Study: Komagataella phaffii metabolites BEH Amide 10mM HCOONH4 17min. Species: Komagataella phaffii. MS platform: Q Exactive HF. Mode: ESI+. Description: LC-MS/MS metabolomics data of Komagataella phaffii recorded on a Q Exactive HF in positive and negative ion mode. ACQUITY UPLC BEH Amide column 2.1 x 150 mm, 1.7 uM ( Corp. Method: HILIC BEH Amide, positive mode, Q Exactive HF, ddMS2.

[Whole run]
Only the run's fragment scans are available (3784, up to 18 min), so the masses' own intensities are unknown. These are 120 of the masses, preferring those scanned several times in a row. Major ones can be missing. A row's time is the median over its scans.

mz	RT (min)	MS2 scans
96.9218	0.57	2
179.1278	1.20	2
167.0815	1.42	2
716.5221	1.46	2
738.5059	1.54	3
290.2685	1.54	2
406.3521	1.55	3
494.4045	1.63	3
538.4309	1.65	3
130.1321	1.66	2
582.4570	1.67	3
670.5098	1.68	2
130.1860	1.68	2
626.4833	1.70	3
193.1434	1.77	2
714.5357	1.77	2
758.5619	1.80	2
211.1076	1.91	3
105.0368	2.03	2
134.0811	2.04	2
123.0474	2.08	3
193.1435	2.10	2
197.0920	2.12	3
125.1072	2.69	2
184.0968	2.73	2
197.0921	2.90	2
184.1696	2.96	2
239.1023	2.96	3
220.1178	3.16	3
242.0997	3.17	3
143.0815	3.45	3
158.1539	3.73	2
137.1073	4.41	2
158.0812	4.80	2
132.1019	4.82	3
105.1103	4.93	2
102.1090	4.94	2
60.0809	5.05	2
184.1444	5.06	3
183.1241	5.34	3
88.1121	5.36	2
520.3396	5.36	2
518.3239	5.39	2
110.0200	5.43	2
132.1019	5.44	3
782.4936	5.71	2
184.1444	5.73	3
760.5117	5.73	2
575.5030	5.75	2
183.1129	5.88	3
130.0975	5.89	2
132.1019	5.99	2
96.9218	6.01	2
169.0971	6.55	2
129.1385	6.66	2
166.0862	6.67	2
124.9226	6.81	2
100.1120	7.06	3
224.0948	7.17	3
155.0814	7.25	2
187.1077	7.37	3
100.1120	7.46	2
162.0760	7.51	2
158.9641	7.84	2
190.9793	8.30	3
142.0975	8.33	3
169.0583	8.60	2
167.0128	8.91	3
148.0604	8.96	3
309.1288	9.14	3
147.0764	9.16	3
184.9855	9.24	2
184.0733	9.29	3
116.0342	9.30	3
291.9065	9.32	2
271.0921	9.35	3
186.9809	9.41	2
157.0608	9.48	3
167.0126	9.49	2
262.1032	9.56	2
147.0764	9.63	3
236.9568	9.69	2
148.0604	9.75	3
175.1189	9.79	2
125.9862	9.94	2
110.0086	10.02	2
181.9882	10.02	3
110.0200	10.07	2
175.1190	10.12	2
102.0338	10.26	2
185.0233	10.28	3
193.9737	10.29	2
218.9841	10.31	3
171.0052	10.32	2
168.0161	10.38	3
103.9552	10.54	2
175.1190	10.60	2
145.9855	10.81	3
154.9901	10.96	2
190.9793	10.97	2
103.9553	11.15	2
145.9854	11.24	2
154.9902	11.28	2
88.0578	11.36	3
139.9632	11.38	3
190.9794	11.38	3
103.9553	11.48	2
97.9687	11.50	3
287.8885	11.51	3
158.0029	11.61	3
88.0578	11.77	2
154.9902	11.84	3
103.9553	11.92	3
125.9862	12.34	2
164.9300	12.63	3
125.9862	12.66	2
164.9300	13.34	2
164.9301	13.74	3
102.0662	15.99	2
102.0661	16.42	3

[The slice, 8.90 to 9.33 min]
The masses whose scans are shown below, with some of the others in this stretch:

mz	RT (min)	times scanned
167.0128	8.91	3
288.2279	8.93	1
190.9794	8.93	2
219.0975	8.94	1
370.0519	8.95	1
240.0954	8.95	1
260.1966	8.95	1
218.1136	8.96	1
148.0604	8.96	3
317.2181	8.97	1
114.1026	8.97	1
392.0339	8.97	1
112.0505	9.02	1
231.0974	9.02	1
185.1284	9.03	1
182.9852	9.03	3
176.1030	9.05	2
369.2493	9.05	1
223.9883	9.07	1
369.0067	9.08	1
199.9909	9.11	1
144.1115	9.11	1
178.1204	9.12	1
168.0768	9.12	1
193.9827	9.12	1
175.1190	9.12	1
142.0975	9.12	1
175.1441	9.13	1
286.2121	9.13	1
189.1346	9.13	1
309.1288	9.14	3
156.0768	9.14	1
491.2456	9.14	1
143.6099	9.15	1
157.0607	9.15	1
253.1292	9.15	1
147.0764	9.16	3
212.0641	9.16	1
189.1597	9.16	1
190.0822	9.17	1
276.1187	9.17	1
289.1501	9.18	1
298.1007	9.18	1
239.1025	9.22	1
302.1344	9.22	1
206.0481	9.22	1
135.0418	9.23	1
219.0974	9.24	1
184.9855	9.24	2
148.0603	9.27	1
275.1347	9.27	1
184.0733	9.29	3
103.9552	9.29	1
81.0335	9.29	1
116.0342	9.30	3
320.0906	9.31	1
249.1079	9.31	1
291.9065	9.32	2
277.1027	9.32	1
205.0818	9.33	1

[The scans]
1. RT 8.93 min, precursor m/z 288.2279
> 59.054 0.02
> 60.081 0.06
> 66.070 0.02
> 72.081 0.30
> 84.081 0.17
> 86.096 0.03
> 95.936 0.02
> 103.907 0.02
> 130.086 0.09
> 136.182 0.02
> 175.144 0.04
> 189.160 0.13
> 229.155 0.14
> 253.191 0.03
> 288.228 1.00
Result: Tentative composition C14H30N3O3+. (p = 0.50).
Peaks:
60.081: C3H10N+
72.081: C4H10N+
84.081: C5H10N+
86.096: C5H12N+
130.086: C6H12NO2+
175.144: C8H19N2O2+
189.160: C9H21N2O2+ (C5H9NO lost)
229.155: C11H21N2O3+ (C3H9N lost)
253.191: C14H25N2O2+ (H2O + NH3 lost)
288.228: precursor

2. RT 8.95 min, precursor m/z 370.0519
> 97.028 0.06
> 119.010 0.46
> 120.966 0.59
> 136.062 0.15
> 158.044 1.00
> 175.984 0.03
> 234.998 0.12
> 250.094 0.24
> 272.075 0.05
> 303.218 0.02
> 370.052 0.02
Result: [M+Na]+ of adenosine 5'-monophosphate (C10H14N5O7P); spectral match. Nc1ncnc2c1ncn2C1OC(COP(=O)(O)O)C(O)C1O. Belongs to Nucleosides, nucleotides, and analogues / Purine nucleotides.
Peaks:
97.028: C5H5O2+
119.010: C5H4NaO2+
136.062: C5H6N5+ protonated adenine
370.052: precursor

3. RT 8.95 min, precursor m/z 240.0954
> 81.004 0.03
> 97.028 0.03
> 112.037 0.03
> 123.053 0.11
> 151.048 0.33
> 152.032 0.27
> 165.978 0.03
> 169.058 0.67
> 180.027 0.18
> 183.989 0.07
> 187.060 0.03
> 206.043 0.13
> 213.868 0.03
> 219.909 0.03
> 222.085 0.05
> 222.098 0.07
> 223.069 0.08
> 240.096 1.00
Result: [M+Na]+ of C8H15N3O4: Alanyl-l-glutamine, CC(N)C(=O)NC(CCC(N)=O)C(=O)O, or an isomer much like it. (p = 0.95). Likely class: Carboxylic acids and derivatives.
Peaks:
97.028: C5H5O2+
112.037: C3H7NNaO2+
123.053: C4H8N2NaO+
151.048: C5H8N2NaO2+ (C3H7NO2 lost)
152.032: C5H7NNaO3+ (C3H8N2O lost)
169.058: C5H10N2NaO3+ (C3H5NO lost)
180.027: C6H7NNaO4+ (C2H8N2 lost)
222.085: C8H13N3NaO3+ (H2O lost)
223.069: C8H12N2NaO4+ (NH3 lost)
240.096: precursor

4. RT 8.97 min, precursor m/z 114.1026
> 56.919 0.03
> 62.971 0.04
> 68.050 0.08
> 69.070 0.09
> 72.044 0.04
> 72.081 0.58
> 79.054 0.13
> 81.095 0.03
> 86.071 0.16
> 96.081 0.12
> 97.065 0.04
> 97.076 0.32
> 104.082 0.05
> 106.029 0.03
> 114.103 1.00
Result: Ion C5H12N3+, likely [M+H]+ of C5H11N3; structure open. (p = 0.94).
Structure candidates for C5H11N3 [M+H]+, most likely first:
0.22 pyrrolidine-1-carboximidamide, N=C(N)N1CCCC1
0.04 2-(2-methylprop-1-enyl)guanidine, CC(C)=CN=C(N)N
0.03 4,5,6,7-tetrahydro-1H-1,3-diazepin-2-amine, NC1=NCCCCN1
0.71 other
Peaks:
68.050: C4H6N+ (CH6N2 lost)
72.081: C4H10N+ (CH2N2 lost)
86.071: C3H8N3+ (C2H4 lost)
97.076: C5H9N2+ (NH3 lost)
114.103: precursor

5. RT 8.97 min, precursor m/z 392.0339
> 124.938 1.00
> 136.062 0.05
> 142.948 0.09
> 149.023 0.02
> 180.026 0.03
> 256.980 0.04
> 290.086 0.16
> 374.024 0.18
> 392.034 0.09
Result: Comes out with scan 2, and the two masses fit one molecule, C10H14N5O7P, as [M+Na]+ there and [M+2Na-H]+ here. From this scan alone: Neutral losses: H2O to 374.024. Low-mass fragments fit 136.062 C5H6N5+. Tentative formulas, best first: C11H16N5O5P2S+, score 0.20.

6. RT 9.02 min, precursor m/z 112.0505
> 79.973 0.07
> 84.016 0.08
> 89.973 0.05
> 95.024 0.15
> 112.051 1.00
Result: Ion C4H6N3O+, likely [M+H]+ of C4H5N3O; structure open.

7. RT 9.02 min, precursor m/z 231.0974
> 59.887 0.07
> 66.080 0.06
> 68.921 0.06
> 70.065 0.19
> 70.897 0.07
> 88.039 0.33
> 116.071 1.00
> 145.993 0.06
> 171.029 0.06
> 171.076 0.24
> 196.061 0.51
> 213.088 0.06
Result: [M+H]+ of C9H14N2O5; a weak lead is Aspartyl-proline, NC(CC(=O)O)C(=O)N1CCCC1C(=O)O or something close to it. (p = 0.70). Likely class: Carboxylic acids and derivatives.
Peaks:
70.065: C4H8N+
88.039: C3H6NO2+
116.071: C5H10NO2+
171.029: C7H7O5+ (C2H8N2 lost)
171.076: C7H11N2O3+ (C2H4O2 lost)
196.061: C9H10NO4+ (H2O + NH3 lost)
213.088: C9H13N2O4+ (H2O lost)

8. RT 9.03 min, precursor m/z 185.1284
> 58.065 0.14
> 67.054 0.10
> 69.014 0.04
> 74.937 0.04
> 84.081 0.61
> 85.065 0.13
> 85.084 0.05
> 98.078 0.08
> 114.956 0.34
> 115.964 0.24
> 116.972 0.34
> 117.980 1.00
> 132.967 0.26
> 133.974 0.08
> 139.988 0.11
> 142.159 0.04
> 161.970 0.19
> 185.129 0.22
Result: Tentative composition C9H17N2O2+. Some main peaks are unassigned, so the spectrum may be mixed.

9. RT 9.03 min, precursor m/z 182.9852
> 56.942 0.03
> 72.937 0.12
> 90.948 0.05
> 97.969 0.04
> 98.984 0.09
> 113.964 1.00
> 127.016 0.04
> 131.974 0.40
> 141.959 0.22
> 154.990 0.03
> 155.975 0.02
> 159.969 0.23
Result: Likely inorganic or metal-containing ion. (p = 0.80)

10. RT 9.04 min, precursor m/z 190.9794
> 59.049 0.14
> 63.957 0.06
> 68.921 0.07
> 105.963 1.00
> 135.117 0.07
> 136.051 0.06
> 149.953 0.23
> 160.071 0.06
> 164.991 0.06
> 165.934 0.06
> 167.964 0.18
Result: Likely inorganic or metal-containing ion. (p = 0.80)

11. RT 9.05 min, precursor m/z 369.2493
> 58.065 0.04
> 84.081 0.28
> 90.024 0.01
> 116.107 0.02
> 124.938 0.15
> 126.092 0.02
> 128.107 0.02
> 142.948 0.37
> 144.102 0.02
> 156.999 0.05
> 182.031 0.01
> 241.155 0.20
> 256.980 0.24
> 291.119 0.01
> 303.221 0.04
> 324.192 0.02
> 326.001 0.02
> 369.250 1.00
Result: Low-mass fragments fit 144.102 C7H14NO2+, 128.107 C7H14NO+, 126.092 C7H12NO+, 116.107 C6H14NO+, 84.081 C5H10N+, 58.065 C3H8N+. Often a marker: 84.081 (lysine or pipecolate immonium); isomers are possible.

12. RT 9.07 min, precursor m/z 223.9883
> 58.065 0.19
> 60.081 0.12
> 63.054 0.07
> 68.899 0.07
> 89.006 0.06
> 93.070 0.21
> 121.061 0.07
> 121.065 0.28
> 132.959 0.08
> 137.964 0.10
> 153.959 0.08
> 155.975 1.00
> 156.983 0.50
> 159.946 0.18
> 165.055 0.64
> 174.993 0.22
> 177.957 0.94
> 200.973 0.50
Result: No annotation.

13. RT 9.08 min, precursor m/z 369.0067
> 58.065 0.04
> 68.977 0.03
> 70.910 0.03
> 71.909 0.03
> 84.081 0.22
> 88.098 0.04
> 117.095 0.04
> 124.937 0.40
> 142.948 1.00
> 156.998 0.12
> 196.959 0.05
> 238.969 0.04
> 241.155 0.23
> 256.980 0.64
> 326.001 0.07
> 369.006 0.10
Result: Likely inorganic or metal-containing ion. (p = 0.80)

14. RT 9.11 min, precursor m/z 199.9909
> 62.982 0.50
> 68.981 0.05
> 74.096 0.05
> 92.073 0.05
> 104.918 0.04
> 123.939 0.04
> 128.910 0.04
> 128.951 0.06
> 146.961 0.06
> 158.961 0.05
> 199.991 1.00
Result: Likely inorganic or metal-containing ion. (p = 0.65)

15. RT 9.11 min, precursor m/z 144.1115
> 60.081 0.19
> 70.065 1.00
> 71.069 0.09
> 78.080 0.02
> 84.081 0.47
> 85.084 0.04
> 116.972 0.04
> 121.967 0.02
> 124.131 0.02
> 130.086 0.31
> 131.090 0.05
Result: Low-mass fragments fit 84.081 C5H10N+, 70.065 C4H8N+, 60.081 C3H10N+. Often a marker: 84.081 (lysine or pipecolate immonium), 70.065 (proline immonium); isomers are possible.

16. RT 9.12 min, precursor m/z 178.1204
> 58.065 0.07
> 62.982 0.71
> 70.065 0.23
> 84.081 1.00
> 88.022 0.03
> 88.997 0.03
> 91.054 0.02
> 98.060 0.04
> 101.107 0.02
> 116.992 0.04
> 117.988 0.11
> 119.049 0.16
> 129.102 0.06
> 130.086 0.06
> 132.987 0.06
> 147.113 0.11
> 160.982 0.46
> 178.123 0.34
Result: Low-mass fragments fit 147.113 C6H15N2O2+, 130.086 C6H12NO2+, 129.102 C6H13N2O+, 84.081 C5H10N+, 70.065 C4H8N+, 58.065 C3H8N+. Often a marker: 84.081 (lysine or pipecolate immonium), 70.065 (proline immonium); isomers are possible.

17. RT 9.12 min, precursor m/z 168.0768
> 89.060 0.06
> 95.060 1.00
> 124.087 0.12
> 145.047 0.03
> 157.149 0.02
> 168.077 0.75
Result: [M+H]+ of C7H9N3O2, probably Spinacine, O=C(O)C1Cc2[nH]cnc2CN1. (p = 0.88).
Structure candidates for C7H9N3O2 [M+H]+, most likely first:
0.88 Spinacine, O=C(O)C1Cc2[nH]cnc2CN1
0.12 other
Peaks:
95.060: C5H7N2+ (C2H3NO2 lost)
124.087: C6H10N3+ (CO2 lost)
168.077: precursor

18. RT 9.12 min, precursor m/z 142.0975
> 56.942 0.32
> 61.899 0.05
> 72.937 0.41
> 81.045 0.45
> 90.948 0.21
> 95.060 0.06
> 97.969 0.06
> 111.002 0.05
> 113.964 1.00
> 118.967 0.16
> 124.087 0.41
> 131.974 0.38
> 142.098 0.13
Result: Likely inorganic or metal-containing ion. (p = 0.80)

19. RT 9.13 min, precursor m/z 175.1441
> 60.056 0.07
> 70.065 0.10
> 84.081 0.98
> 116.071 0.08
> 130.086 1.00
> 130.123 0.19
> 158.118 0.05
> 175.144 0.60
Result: Ion C8H19N2O2+, likely [M+H]+ of C8H18N2O2; structure open. (p = 0.80). Likely class: Carboxylic acids and derivatives.
Structure candidates for C8H18N2O2 [M+H]+, most likely first:
0.38 N6,N6-Dimethyllysine, CN(C)CCCCC(N)C(=O)O
0.05 2-amino-6-(ethylamino)hexanoic acid, CCNCCCCC(N)C(=O)O
0.57 other
Peaks:
70.065: C4H8N+
84.081: C5H10N+ (C3H9NO2 lost)
116.071: C5H10NO2+ (C3H9N lost)
130.086: C6H12NO2+ (C2H7N lost)
130.123: C7H16NO+ (CH3NO lost)
158.118: C8H16NO2+ (NH3 lost)
175.144: precursor

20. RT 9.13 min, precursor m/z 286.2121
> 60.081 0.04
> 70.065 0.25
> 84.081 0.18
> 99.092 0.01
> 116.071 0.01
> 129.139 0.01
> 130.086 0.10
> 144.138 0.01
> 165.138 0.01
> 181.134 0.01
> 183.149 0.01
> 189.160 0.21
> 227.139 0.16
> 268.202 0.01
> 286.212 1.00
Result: Ion C14H28N3O3+, likely [M]+ of C14H28N3O3; structure open. (p = 0.91). Likely class: Carboxylic acids and derivatives.
Structure candidates for C14H28N3O3 [M]+, most likely first:
0.20 C[N+](C)(C)CCCCC(NC(=O)C1CCCN1)C(=O)O (in silico)
0.80 other
Peaks:
60.081: C3H10N+
70.065: C4H8N+
84.081: C5H10N+
130.086: C6H12NO2+
183.149: C10H19N2O+
189.160: C9H21N2O2+ (C5H7NO lost)
227.139: C11H19N2O3+ (C3H9N lost)
286.212: precursor

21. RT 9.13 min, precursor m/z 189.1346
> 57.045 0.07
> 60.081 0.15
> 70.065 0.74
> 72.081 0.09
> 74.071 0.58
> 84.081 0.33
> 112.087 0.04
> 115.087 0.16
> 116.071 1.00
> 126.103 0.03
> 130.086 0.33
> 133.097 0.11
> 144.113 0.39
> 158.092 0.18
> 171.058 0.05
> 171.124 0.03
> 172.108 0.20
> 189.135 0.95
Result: Targinine, C7H16N4O2, [M+H]+, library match (level 2). SMILES CNC(=N)NCCCC(N)C(=O)O. Belongs to Carboxylic acids and derivatives.
Peaks:
57.045: C2H5N2+
70.065: C4H8N+
72.081: C4H10N+
112.087: C5H10N3+ (C2H7NO2 lost)
115.087: C5H11N2O+ (C2H6N2O lost)
116.071: C5H10NO2+ from *CCCC(N)C(=O)O
126.103: C6H12N3+ (CH5NO2 lost)
133.097: C5H13N2O2+ from *NCCCC(N)C(=O)O
144.113: C6H14N3O+ (CH3NO lost)
158.092: C6H12N3O2+ (CH5N lost)
171.124: C7H15N4O+ (H2O lost)
172.108: C7H14N3O2+ (NH3 lost)
189.135: precursor

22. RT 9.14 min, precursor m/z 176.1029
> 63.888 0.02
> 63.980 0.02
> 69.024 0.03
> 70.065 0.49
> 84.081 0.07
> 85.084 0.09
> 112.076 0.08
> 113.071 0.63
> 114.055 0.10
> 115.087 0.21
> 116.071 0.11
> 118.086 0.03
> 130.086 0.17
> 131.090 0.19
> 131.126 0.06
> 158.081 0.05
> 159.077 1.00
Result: Level 2: Citrulline | C6H13N3O3 | [M+H]+ | NC(=O)NCCCC(N)C(=O)O. Class: Carboxylic acids and derivatives.
Peaks:
70.065: C4H8N+
113.071: C5H9N2O+ (CH5NO2 lost)
114.055: C5H8NO2+ (CH6N2O lost)
115.087: C5H11N2O+ (CH3NO2 lost)
116.071: C5H10NO2+ from *CCCC(N)C(=O)O
118.086: C5H12NO2+ from *CCCC(N)C(=O)O
159.077: C6H11N2O3+ (NH3 lost)

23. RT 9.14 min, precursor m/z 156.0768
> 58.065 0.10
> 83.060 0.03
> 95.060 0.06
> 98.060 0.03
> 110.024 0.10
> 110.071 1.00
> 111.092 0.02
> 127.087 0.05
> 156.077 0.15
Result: The ion is C6H10N3O2+. (p = 1.00). Likely class: Carboxylic acids and derivatives.
Peaks:
58.065: C3H8N+ (C3H2N2O2 lost)
95.060: C5H7N2+ (CH3NO2 lost)
110.024: C5H4NO2+ (CH6N2 lost)
110.071: C5H8N3+ (CH2O2 lost)
156.077: precursor

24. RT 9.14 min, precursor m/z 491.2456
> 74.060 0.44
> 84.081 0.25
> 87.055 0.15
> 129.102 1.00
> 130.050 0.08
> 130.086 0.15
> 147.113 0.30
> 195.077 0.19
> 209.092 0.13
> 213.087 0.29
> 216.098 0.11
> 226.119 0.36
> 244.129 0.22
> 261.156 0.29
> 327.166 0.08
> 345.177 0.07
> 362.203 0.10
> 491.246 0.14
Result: Tentative composition C19H35N6O9+. (p = 0.57).
Peaks:
74.060: C3H8NO+
84.081: C5H10N+
87.055: C3H7N2O+
129.102: C6H13N2O+
130.050: C5H8NO3+
130.086: C6H12NO2+
147.113: C6H15N2O2+
195.077: C9H11N2O3+
209.092: C10H13N2O3+
213.087: C9H13N2O4+
216.098: C8H14N3O4+
226.119: C10H16N3O3+
244.129: C10H18N3O4+
261.156: C10H21N4O4+
345.177: C14H25N4O6+
362.203: C14H28N5O6+
491.246: precursor

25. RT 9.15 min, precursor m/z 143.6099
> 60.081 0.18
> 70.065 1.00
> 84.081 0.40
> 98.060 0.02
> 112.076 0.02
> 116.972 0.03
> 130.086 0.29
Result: Not annotated.

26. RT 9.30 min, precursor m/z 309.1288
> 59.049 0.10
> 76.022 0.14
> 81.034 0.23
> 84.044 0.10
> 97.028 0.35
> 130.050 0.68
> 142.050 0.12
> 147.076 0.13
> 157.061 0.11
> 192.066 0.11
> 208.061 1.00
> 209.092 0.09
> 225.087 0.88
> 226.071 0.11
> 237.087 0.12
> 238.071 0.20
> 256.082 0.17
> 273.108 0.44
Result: Ion C11H21N2O8+, likely [M+H]+ of C11H20N2O8; structure open. (p = 0.98). Likely class: Carboxylic acids and derivatives.
Structure candidates for C11H20N2O8 [M+H]+, most likely first:
0.45 NC(=O)CCC(NCC(=O)C(O)C(O)C(O)CO)C(=O)O
0.03 NC(=O)CCC(NC(C=O)C(O)C(O)C(O)CO)C(=O)O (in silico)
0.52 other
Peaks:
59.049: C3H7O+
81.034: C5H5O+
84.044: C4H6NO+
97.028: C5H5O2+
130.050: C5H8NO3+
142.050: C6H8NO3+
147.076: C5H11N2O3+
157.061: C6H9N2O3+
192.066: C10H10NO3+
208.061: C10H10NO4+
209.092: C10H13N2O3+
225.087: C10H13N2O4+
226.071: C10H12NO5+
237.087: C11H13N2O4+
238.071: C11H12NO5+
256.082: C11H14NO6+ (2 H2O + NH3 lost)
273.108: C11H17N2O6+ (2 H2O lost)

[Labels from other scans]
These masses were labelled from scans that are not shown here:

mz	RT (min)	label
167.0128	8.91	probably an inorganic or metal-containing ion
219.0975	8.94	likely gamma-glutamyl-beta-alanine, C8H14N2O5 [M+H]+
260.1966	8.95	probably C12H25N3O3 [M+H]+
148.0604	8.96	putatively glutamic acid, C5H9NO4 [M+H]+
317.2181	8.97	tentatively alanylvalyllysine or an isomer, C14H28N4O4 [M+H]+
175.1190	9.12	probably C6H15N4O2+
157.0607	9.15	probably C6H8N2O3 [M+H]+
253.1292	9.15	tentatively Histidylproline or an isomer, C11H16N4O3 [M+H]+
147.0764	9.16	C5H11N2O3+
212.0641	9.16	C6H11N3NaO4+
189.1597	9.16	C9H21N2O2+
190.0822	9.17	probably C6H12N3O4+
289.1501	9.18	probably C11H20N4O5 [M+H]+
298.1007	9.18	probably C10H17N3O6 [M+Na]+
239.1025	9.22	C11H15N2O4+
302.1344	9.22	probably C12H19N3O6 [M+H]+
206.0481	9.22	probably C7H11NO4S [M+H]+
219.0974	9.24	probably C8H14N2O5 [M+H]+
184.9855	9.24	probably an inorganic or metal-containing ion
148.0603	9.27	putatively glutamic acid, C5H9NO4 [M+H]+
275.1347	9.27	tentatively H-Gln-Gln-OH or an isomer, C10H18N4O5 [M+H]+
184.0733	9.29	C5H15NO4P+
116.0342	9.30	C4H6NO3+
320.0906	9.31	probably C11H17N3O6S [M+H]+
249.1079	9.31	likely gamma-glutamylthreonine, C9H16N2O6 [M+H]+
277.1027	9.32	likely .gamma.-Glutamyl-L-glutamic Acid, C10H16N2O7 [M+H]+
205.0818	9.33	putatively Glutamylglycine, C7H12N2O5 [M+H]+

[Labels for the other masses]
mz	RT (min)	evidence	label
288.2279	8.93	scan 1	tentatively C14H30N3O3+
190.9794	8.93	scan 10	probably an inorganic or metal-containing ion
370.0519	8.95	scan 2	putatively adenosine 5'-monophosphate, C10H14N5O7P [M+Na]+
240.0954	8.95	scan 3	Alanyl-l-glutamine or an isomer, C8H15N3O4 [M+Na]+
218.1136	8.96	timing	probably [M+H]+ of the molecule that gives 240.0954 (Alanyl-l-glutamine or an isomer)
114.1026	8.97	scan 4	probably C5H11N3 [M+H]+
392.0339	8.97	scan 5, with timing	probably [M+2Na-H]+ of the molecule that gives 370.0519 (putatively adenosine 5'-monophosphate)
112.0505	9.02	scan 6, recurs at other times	probably C4H5N3O [M+H]+ (perhaps background, or a peak's tail)
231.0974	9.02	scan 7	tentatively Aspartyl-proline or an isomer, C9H14N2O5 [M+H]+
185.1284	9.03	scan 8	tentatively C9H17N2O2+ (the spectrum may be mixed)
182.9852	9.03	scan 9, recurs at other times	probably an inorganic or metal-containing ion (perhaps background, or a peak's tail)
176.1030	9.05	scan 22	putatively Citrulline, C6H13N3O3 [M+H]+
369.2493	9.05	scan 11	unknown
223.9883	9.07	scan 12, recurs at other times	unknown (perhaps background, or a peak's tail)
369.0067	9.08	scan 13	probably an inorganic or metal-containing ion
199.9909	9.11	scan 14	probably an inorganic or metal-containing ion
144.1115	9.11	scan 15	unknown
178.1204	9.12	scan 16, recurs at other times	unknown (perhaps background, or a peak's tail)
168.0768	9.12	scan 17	likely Spinacine, C7H9N3O2 [M+H]+
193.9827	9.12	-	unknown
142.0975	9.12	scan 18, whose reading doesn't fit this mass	unknown
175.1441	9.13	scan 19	probably C8H18N2O2 [M+H]+
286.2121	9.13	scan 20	probably C14H28N3O3 [M]+
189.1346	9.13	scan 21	putatively Targinine, C7H16N4O2 [M+H]+
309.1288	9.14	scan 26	probably C11H20N2O8 [M+H]+
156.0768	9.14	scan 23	C6H10N3O2+
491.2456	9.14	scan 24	tentatively C19H35N6O9+
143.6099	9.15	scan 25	unknown
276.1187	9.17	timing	probably [M+H]+ of the molecule that gives 298.1007 (C10H17N3O6)
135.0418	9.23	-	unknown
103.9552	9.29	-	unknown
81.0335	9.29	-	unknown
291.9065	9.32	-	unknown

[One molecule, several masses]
- At 8.95 min, 2 masses probably come from one molecule, putatively adenosine 5'-monophosphate (C10H14N5O7P): 370.0519 [M+Na]+ and 392.0339 [M+2Na-H]+.
- At 8.95 min, 2 masses probably come from one molecule, Alanyl-l-glutamine or an isomer (C8H15N3O4): 240.0954 [M+Na]+ and 218.1136 [M+H]+.
- At 9.18 min, 2 masses probably come from one molecule, C10H17N3O6: 298.1007 [M+Na]+ and 276.1187 [M+H]+.